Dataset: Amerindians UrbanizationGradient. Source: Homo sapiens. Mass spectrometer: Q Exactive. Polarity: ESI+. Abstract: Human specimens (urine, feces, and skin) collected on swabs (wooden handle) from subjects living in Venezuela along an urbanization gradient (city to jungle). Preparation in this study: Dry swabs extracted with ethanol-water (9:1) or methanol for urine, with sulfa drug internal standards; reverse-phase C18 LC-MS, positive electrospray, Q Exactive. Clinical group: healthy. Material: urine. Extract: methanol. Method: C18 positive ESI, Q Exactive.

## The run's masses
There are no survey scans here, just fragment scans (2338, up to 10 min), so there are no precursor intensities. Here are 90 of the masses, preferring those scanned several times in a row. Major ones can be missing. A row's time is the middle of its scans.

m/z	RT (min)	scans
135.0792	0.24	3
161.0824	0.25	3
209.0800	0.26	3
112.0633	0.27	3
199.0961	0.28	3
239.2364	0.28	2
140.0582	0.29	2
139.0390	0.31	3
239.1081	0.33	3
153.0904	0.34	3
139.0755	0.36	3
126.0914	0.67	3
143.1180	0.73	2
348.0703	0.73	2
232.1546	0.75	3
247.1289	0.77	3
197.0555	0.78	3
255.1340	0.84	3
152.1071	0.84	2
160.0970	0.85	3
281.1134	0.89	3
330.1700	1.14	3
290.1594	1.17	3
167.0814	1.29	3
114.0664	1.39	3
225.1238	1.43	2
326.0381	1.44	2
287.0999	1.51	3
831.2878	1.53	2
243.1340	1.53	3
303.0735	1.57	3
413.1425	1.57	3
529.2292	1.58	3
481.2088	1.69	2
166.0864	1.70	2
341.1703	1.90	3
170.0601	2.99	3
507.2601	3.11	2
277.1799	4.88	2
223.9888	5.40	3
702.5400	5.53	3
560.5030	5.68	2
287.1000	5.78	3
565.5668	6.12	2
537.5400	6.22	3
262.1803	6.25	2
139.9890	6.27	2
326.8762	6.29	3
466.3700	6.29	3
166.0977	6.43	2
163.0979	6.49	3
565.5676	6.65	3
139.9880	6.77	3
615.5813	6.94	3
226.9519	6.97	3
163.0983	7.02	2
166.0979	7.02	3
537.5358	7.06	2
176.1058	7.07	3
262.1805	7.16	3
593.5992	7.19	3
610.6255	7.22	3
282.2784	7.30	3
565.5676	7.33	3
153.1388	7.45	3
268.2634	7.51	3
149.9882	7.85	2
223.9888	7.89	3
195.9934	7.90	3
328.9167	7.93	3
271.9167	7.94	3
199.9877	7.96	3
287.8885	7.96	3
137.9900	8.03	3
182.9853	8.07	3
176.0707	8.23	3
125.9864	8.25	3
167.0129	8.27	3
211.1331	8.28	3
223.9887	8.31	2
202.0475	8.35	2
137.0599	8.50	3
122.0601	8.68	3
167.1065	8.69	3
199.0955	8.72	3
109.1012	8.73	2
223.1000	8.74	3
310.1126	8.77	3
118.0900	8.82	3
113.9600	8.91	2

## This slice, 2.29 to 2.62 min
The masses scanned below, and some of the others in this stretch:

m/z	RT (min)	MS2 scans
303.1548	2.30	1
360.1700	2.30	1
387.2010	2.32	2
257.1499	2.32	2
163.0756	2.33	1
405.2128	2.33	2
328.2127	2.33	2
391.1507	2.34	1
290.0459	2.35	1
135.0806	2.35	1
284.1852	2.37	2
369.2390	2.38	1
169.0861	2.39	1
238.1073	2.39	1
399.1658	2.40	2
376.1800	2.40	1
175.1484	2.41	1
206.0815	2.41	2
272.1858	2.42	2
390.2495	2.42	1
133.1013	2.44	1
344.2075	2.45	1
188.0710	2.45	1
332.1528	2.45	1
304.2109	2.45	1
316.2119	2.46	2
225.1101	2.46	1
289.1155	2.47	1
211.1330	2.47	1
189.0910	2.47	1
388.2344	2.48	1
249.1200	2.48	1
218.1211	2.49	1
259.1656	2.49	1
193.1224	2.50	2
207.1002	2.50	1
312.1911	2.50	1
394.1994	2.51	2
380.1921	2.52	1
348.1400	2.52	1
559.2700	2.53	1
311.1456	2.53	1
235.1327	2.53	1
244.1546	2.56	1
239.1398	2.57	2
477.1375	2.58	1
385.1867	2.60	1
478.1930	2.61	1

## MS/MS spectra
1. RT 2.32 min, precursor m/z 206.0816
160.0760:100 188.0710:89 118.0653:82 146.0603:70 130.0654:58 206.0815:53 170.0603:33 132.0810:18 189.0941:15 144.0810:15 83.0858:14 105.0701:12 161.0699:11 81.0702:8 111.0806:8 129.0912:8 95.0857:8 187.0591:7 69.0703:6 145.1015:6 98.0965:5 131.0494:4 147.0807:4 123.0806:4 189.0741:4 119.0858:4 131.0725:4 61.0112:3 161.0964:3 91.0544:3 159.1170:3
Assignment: C11H11NO3, seen as [M+H]+. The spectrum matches Indolelactic acid, O=C(O)C(O)Cc1c[nH]c2ccccc12 (MSI level 2). No standard was run, so an isomer is possible.
Peak formulas, by exact mass: 206.0815 = C11H12NO3+ precursor; 188.0710 = C11H10NO2+ (H2O lost); 170.0603 = C11H8NO+ (2 H2O lost); 160.0760 = C10H10NO+ (CH2O2 lost); 146.0603 = C9H8NO+ (C2H4O2 lost); 144.0810 = C10H10N+ (CH2O3 lost); 132.0810 = C9H10N+ (*Cc1c[nH]c2ccccc12); 130.0654 = C9H8N+ indolylmethyl (quinolinium); 118.0653 = C8H8N+ (*c1c[nH]c2ccccc12)

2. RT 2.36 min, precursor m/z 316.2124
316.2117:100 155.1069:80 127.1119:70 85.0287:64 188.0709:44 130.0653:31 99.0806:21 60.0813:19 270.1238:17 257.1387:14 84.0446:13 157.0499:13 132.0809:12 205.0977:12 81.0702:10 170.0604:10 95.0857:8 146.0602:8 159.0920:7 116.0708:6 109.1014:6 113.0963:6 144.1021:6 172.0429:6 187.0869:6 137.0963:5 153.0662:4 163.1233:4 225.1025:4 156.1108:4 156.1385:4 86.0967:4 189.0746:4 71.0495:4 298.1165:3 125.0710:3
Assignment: Level 3: CAR 9:1;O | C16H29NO5 | [M+H]+.
Peak formulas, by exact mass: 316.2117 = C16H30NO5+ precursor; 257.1387 = C13H21O5+ (C3H9N lost); 157.0499 = C7H9O4+; 156.1385 = C9H18NO+; 155.1069 = C9H15O2+; 146.0602 = C9H8NO+; 144.1021 = C7H14NO2+; 137.0963 = C9H13O+; 132.0809 = C9H10N+; 130.0653 = C9H8N+; 127.1119 = C8H15O+; 116.0708 = C5H10NO2+; 113.0963 = C7H13O+; 109.1014 = C8H13+; 99.0806 = C6H11O+; 95.0857 = C7H11+; 86.0967 = C5H12N+; 85.0287 = C4H5O2+; 84.0446 = C4H6NO+; 81.0702 = C6H9+; 71.0495 = C4H7O+; 60.0813 = C3H10N+

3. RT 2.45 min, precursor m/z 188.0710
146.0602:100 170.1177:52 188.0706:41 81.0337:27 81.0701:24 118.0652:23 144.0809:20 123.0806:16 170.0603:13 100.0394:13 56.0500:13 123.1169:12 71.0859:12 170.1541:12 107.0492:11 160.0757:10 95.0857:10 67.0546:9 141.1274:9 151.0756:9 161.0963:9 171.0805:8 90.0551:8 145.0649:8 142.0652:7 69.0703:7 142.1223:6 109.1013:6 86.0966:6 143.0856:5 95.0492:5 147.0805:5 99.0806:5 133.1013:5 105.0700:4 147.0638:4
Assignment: Appears at about the same time as scan 1, and together they fit one molecule, C11H11NO3, as [M+H]+ there and [M+H-H2O]+ here. So this ion is probably C11H10NO2+.
Peak formulas, by exact mass: 188.0706 = C11H10NO2+ precursor; 170.0603 = C11H8NO+ (H2O lost); 160.0757 = C10H10NO+ (CO lost); 146.0602 = C9H8NO+ (C2H2O lost); 145.0649 = C10H9O+ (HNCO lost); 144.0809 = C10H10N+ (CO2 lost); 142.0652 = C10H8N+ (CH2O2 lost); 118.0652 = C8H8N+ (C3H2O2 lost); 107.0492 = C7H7O+ (C4H3NO lost); 105.0700 = C8H9+ (C3HNO2 lost); 100.0394 = C4H6NO2+ (C7H4 lost); 95.0492 = C6H7O+ (C5H3NO lost); 81.0337 = C5H5O+; 67.0546 = C5H7+; 56.0500 = C3H6N+

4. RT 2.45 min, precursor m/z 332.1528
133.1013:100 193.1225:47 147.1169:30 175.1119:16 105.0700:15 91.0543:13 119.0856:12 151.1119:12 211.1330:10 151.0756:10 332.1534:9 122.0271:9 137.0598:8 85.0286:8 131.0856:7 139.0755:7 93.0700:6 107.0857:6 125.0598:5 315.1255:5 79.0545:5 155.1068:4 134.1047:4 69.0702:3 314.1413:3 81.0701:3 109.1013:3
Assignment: Ion formula C15H26NO5S+; adduct and structure open. (p = 0.99).
Peak formulas, by exact mass: 332.1534 = C15H26NO5S+ precursor; 315.1255 = C15H23O5S+ (NH3 lost); 211.1330 = C12H19O3+; 193.1225 = C12H17O2+; 175.1119 = C12H15O+; 155.1068 = C9H15O2+; 151.1119 = C10H15O+; 151.0756 = C9H11O2+; 147.1169 = C11H15+; 139.0755 = C8H11O2+; 137.0598 = C8H9O2+; 133.1013 = C10H13+; 131.0856 = C10H11+; 125.0598 = C7H9O2+; 122.0271 = C3H8NO2S+; 119.0856 = C9H11+; 107.0857 = C8H11+; 105.0700 = C8H9+; 93.0700 = C7H9+; 91.0543 = C7H7+; 85.0286 = C4H5O2+; 79.0545 = C6H7+

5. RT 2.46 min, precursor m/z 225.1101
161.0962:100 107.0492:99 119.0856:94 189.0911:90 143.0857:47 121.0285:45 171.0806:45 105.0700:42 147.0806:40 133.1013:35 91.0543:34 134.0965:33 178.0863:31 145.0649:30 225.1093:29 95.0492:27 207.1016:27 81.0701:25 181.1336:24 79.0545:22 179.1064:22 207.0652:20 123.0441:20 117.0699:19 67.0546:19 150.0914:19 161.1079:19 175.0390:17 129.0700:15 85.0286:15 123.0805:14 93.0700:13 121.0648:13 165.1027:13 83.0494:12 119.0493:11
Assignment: Ion formula C10H18NaO4+; adduct and structure open. This ion alone may not settle the call.

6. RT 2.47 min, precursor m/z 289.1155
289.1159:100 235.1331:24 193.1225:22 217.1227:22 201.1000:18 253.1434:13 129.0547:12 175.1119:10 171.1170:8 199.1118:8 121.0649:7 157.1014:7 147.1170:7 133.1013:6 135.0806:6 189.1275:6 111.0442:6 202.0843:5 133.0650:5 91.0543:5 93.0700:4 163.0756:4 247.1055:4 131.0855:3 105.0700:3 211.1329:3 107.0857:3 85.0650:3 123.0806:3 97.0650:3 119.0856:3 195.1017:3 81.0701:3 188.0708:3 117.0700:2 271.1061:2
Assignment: Best ion formula, uncertain: C13H18N2NaO4+. This ion alone may not settle the call. (p = 0.77).
Peak formulas, by exact mass: 289.1159 = C13H18N2NaO4+ precursor; 271.1061 = C13H16N2NaO3+ (H2O lost); 247.1055 = C11H16N2NaO3+ (C2H2O lost); 202.0843 = C10H13NNaO2+ (C3H5NO2 lost); 201.1000 = C10H14N2NaO+ (C3H4O3 lost); 195.1017 = C11H15O3+ (C2H3N2NaO lost); 193.1225 = C12H17O2+ (CHN2NaO2 lost); 188.0708 = C11H10NO2+; 175.1119 = C12H15O+; 163.0756 = C10H11O2+; 157.1014 = C12H13+; 147.1170 = C11H15+; 135.0806 = C9H11O+; 133.1013 = C10H13+; 133.0650 = C9H9O+; 131.0855 = C10H11+; 129.0547 = C6H9O3+; 123.0806 = C8H11O+; 121.0649 = C8H9O+; 119.0856 = C9H11+; 117.0700 = C9H9+; 111.0442 = C6H7O2+; 107.0857 = C8H11+; 105.0700 = C8H9+; 97.0650 = C6H9O+; 93.0700 = C7H9+; 91.0543 = C7H7+; 85.0650 = C5H9O+; 81.0701 = C6H9+

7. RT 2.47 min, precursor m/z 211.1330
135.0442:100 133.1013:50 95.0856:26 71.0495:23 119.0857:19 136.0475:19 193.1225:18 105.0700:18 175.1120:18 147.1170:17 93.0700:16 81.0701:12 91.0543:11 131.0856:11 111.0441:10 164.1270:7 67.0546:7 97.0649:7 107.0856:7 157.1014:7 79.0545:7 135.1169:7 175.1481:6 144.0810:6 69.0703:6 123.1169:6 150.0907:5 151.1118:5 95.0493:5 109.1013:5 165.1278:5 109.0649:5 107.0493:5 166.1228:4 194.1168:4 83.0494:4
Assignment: Likely formula C12H18O3 ([M+H]+, ion C12H19O3+). (p = 0.78).
Structure candidates for C12H18O3 [M+H]+, most likely first: Jasmonic acid, CCC=CCC1C(=O)CCC1CC(=O)O, p=0.10; something else, p=0.90
Peak formulas, by exact mass: 193.1225 = C12H17O2+ (H2O lost); 175.1120 = C12H15O+ (2 H2O lost); 165.1278 = C11H17O+ (CH2O2 lost); 157.1014 = C12H13+ (3 H2O lost); 151.1118 = C10H15O+ (C2H4O2 lost); 147.1170 = C11H15+ (CH2O2 + H2O lost); 135.1169 = C10H15+ (C2H4O3 lost); 133.1013 = C10H13+ (C2H6O3 lost); 131.0856 = C10H11+; 123.1169 = C9H15+ (C3H4O3 lost); 119.0857 = C9H11+ (C3H8O3 lost); 111.0441 = C6H7O2+; 109.1013 = C8H13+; 109.0649 = C7H9O+; 107.0856 = C8H11+; 107.0493 = C7H7O+; 105.0700 = C8H9+; 97.0649 = C6H9O+; 95.0856 = C7H11+; 95.0493 = C6H7O+; 93.0700 = C7H9+; 91.0543 = C7H7+; 83.0494 = C5H7O+; 81.0701 = C6H9+; 79.0545 = C6H7+; 71.0495 = C4H7O+; 69.0703 = C5H9+; 67.0546 = C5H7+

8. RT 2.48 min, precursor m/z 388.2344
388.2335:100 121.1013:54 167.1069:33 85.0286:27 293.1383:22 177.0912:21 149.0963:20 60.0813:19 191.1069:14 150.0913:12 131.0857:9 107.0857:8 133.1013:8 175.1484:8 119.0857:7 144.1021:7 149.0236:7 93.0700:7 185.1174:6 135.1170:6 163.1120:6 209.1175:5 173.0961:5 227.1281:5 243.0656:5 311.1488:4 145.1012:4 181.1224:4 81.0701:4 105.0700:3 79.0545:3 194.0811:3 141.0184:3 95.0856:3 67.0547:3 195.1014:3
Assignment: A weak lead: CAR 12:2;O3, C19H33NO7, [M+H]+. (p = 0.58).
Peak formulas, by exact mass: 388.2335 = C19H34NO7+ precursor; 311.1488 = C16H23O6+; 293.1383 = C16H21O5+; 227.1281 = C12H19O4+; 209.1175 = C12H17O3+; 195.1014 = C11H15O3+; 194.0811 = C10H12NO3+; 191.1069 = C12H15O2+; 185.1174 = C10H17O3+; 181.1224 = C11H17O2+; 177.0912 = C11H13O2+; 175.1484 = C13H19+; 173.0961 = C12H13O+; 167.1069 = C10H15O2+; 163.1120 = C11H15O+; 150.0913 = C9H12NO+; 149.0963 = C10H13O+; 149.0236 = C8H5O3+; 145.1012 = C11H13+; 144.1021 = C7H14NO2+; 141.0184 = C6H5O4+; 135.1170 = C10H15+; 133.1013 = C10H13+; 131.0857 = C10H11+; 121.1013 = C9H13+; 119.0857 = C9H11+; 107.0857 = C8H11+; 105.0700 = C8H9+; 95.0856 = C7H11+; 93.0700 = C7H9+; 85.0286 = C4H5O2+; 81.0701 = C6H9+; 79.0545 = C6H7+; 67.0547 = C5H7+; 60.0813 = C3H10N+

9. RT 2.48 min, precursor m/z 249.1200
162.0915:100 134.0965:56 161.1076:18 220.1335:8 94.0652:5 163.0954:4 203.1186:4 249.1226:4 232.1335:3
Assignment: Low-mass fragments fit 134.0965 C9H12N+.

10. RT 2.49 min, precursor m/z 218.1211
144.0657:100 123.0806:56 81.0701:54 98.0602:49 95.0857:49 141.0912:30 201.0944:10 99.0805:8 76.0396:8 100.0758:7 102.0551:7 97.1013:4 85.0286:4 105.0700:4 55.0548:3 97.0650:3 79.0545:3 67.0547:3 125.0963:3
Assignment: Best ion formula, uncertain: C10H20NO2S+. (p = 0.68).
Peak formulas, by exact mass: 201.0944 = C10H17O2S+ (NH3 lost); 141.0912 = C8H13O2+ (C2H7NS lost); 123.0806 = C8H11O+; 102.0551 = C4H8NO2+; 100.0758 = C5H10NO+; 99.0805 = C6H11O+; 98.0602 = C5H8NO+; 97.1013 = C7H13+; 95.0857 = C7H11+; 85.0286 = C4H5O2+; 81.0701 = C6H9+; 76.0396 = C2H6NO2+

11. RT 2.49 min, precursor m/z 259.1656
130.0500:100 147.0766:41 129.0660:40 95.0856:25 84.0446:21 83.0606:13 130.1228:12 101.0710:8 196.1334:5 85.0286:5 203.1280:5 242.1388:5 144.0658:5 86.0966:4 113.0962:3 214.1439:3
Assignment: [M+H]+ of C12H22N2O4; a weak lead is 4-methylhexanoylglutamine, CCC(C)CCC(=O)NC(CCC(N)=O)C(=O)O or something close to it. (p = 0.52).
Peak formulas, by exact mass: 242.1388 = C12H20NO4+ (NH3 lost); 203.1280 = C10H19O4+ (C2H4N2 lost); 196.1334 = C11H18NO2+ (CH5NO2 lost); 147.0766 = C5H11N2O3+; 144.0658 = C6H10NO3+; 130.1228 = C7H16NO+; 130.0500 = C5H8NO3+; 129.0660 = C5H9N2O2+; 101.0710 = C4H9N2O+; 95.0856 = C7H11+; 86.0966 = C5H12N+; 85.0286 = C4H5O2+; 84.0446 = C4H6NO+; 83.0606 = C4H7N2+

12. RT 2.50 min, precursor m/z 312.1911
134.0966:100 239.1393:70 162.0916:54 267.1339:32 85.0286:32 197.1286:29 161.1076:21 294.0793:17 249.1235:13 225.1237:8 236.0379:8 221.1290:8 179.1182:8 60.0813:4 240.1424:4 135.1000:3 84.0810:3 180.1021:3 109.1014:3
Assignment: Best ion formula, uncertain: C15H26N3O4+. A better scan would help confirm this. (p = 0.64).
Peak formulas, by exact mass: 267.1339 = C13H19N2O4+ (C2H7N lost); 249.1235 = C13H17N2O3+; 239.1393 = C12H19N2O3+ (C3H7NO lost); 225.1237 = C11H17N2O3+ (C4H9NO lost); 221.1290 = C12H17N2O2+ (C3H9NO2 lost); 197.1286 = C10H17N2O2+; 179.1182 = C10H15N2O+; 162.0916 = C10H12NO+; 161.1076 = C10H13N2+; 134.0966 = C9H12N+; 85.0286 = C4H5O2+; 60.0813 = C3H10N+

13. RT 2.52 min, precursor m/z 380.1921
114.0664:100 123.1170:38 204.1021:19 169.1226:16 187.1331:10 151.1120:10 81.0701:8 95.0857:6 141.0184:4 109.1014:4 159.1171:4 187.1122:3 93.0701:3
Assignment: Ion formula C16H30NO9+; adduct and structure open. A better scan would help confirm this.

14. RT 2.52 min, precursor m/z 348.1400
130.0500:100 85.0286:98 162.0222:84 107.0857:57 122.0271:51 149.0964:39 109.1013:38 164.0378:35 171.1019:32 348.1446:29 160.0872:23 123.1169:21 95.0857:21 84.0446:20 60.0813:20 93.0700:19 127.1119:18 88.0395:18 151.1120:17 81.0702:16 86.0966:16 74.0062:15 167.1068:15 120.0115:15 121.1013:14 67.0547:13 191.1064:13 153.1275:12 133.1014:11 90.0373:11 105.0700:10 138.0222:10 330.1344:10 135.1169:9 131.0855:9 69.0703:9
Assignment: Ranked ion formulas (unconfirmed): C13H22N3O8+ 0.51. If right, neutral C13H21N3O8, [M+H]+. If C13H22N3O8+: fragments: 191.1064 C12H15O2+, 171.1019 C9H15O3+, 167.1068 C10H15O2+, 160.0872 C9H10N3+, 153.1275 C10H17O+, 151.1120 C10H15O+, 149.0964 C10H13O+, 135.1169 C10H15+, 133.1014 C10H13+, 131.0855 C10H11+, 130.0500 C5H8NO3+, 127.1119 C8H15O+, 123.1169 C9H15+, 121.1013 C9H13+, 109.1013 C8H13+, 107.0857 C8H11+, 105.0700 C8H9+, 95.0857 C7H11+, 93.0700 C7H9+, 88.0395 C3H6NO2+, 86.0966 C5H12N+, 85.0286 C4H5O2+, 84.0446 C4H6NO+, 81.0702 C6H9+, 69.0703 C5H9+, 67.0547 C5H7+, 60.0813 C3H10N+.

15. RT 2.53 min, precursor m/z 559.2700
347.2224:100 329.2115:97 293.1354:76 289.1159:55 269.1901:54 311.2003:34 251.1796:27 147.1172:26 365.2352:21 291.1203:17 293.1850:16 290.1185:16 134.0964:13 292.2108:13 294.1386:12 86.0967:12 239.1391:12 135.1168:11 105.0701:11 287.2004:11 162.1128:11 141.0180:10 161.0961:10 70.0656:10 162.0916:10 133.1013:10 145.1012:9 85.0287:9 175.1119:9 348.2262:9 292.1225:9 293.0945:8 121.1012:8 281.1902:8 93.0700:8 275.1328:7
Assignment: Low-mass fragments fit 147.1172 C11H15+, 145.1012 C11H13+, 135.1168 C10H15+, 134.0964 C9H12N+, 133.1013 C10H13+, 121.1012 C9H13+, 105.0701 C8H9+, 93.0700 C7H9+, 86.0967 C5H12N+, 85.0287 C4H5O2+, 70.0656 C4H8N+.

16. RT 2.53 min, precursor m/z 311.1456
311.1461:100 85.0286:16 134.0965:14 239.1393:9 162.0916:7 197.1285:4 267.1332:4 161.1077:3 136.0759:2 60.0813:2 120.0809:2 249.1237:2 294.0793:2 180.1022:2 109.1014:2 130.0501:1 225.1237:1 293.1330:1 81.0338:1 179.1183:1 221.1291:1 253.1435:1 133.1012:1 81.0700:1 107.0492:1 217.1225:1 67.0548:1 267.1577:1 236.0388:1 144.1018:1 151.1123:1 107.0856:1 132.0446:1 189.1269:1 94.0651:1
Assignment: Low-mass fragments fit 133.1012 C10H13+, 130.0501 C5H8NO3+, 109.1014 C8H13+, 85.0286 C4H5O2+, 81.0700 C6H9+, 60.0813 C3H10N+.

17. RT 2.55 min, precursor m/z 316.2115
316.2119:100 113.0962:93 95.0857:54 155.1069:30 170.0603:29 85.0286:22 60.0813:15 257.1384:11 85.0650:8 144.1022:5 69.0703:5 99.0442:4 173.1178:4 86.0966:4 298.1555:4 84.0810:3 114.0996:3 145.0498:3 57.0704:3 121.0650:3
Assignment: Likely formula C16H29NO5 ([M+H]+, ion C16H30NO5+). A better scan would help confirm this. (p = 0.83).
Peak formulas, by exact mass: 316.2119 = C16H30NO5+ precursor; 257.1384 = C13H21O5+ (C3H9N lost); 173.1178 = C9H17O3+; 155.1069 = C9H15O2+; 144.1022 = C7H14NO2+; 113.0962 = C7H13O+; 99.0442 = C5H7O2+; 95.0857 = C7H11+; 86.0966 = C5H12N+; 85.0650 = C5H9O+; 85.0286 = C4H5O2+; 69.0703 = C5H9+; 60.0813 = C3H10N+

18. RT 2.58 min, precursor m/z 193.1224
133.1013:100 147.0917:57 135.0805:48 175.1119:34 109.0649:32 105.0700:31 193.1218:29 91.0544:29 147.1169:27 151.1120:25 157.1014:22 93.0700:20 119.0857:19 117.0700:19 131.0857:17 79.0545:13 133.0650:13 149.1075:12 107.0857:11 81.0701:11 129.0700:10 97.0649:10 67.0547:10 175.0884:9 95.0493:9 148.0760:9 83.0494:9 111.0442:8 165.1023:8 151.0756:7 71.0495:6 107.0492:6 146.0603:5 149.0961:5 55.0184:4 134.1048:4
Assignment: Elutes with scan 7, and the two masses fit one molecule, C12H18O3, as [M+H]+ there and [M+H-H2O]+ here. The ion is then C12H17O2+.
Peak formulas, by exact mass: 193.1218 = C12H17O2+ precursor; 175.1119 = C12H15O+ (H2O lost); 157.1014 = C12H13+ (2 H2O lost); 151.1120 = C10H15O+ (C2H2O lost); 151.0756 = C9H11O2+ (C3H6 lost); 147.1169 = C11H15+ (CH2O2 lost); 135.0805 = C9H11O+ (C3H6O lost); 133.1013 = C10H13+ (C2H4O2 lost); 133.0650 = C9H9O+ (C3H8O lost); 131.0857 = C10H11+ (C2H6O2 lost); 129.0700 = C10H9+; 119.0857 = C9H11+ (C3H6O2 lost); 117.0700 = C9H9+ (C3H8O2 lost); 111.0442 = C6H7O2+ (C6H10 lost); 109.0649 = C7H9O+ (C5H8O lost); 107.0857 = C8H11+ (C4H6O2 lost); 107.0492 = C7H7O+ (C5H10O lost); 105.0700 = C8H9+ (C4H8O2 lost); 97.0649 = C6H9O+ (C6H8O lost); 95.0493 = C6H7O+ (C6H10O lost); 93.0700 = C7H9+; 91.0544 = C7H7+; 83.0494 = C5H7O+; 81.0701 = C6H9+; 79.0545 = C6H7+; 71.0495 = C4H7O+; 67.0547 = C5H7+; 55.0184 = C3H3O+

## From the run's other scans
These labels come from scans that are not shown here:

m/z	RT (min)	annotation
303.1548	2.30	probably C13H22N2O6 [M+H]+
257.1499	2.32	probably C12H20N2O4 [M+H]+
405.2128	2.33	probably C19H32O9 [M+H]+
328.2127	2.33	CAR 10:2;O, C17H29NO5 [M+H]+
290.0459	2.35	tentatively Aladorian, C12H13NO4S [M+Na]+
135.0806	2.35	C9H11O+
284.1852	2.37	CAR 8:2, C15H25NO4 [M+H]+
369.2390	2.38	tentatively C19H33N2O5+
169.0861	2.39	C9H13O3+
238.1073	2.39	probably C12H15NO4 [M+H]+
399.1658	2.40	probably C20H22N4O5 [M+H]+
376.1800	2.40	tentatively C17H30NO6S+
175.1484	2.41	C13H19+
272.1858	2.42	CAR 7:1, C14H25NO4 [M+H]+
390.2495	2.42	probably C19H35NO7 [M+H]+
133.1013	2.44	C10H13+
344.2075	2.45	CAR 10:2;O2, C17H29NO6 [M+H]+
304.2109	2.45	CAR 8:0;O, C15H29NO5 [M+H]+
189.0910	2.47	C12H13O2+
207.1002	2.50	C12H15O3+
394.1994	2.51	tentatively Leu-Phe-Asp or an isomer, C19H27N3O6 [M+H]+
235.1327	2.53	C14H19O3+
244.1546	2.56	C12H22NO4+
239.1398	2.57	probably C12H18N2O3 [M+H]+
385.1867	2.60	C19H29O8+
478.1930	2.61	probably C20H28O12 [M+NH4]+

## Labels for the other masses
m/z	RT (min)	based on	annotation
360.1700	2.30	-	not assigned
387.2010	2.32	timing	probably [M+H-H2O]+ of the molecule that gives 405.2128 (C19H32O9)
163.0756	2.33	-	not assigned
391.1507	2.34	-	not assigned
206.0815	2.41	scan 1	putatively Indolelactic acid, C11H11NO3 [M+H]+
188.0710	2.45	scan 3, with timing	probably [M+H-H2O]+ of the molecule that gives 206.0815 (putatively Indolelactic acid)
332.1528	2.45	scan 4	C15H26NO5S+
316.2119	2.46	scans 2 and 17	CAR 9:1;O, C16H29NO5 [M+H]+
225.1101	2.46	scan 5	probably C10H18NaO4+
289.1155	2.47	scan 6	tentatively C13H18N2NaO4+
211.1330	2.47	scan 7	probably C12H18O3 [M+H]+
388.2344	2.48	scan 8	tentatively CAR 12:2;O3, C19H33NO7 [M+H]+
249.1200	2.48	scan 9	not assigned
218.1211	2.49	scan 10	tentatively C10H20NO2S+
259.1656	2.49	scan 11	tentatively 4-methylhexanoylglutamine or an isomer, C12H22N2O4 [M+H]+
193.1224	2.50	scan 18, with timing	probably [M+H-H2O]+ of the molecule that gives 211.1330 (C12H18O3)
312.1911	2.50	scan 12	tentatively C15H26N3O4+
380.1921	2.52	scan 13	probably C16H30NO9+
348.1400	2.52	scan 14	not assigned
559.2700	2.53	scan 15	not assigned
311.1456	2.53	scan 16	not assigned
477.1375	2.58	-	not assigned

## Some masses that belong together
- At 2.33 min, 2 masses probably come from one molecule, C19H32O9: 405.2128 [M+H]+ and 387.2010 [M+H-H2O]+.
- At 2.41 min, 2 masses probably come from one molecule, putatively Indolelactic acid (C11H11NO3): 206.0815 [M+H]+ and 188.0710 [M+H-H2O]+.
- At 2.47 min, 2 masses probably come from one molecule, C12H18O3: 211.1330 [M+H]+ and 193.1224 [M+H-H2O]+.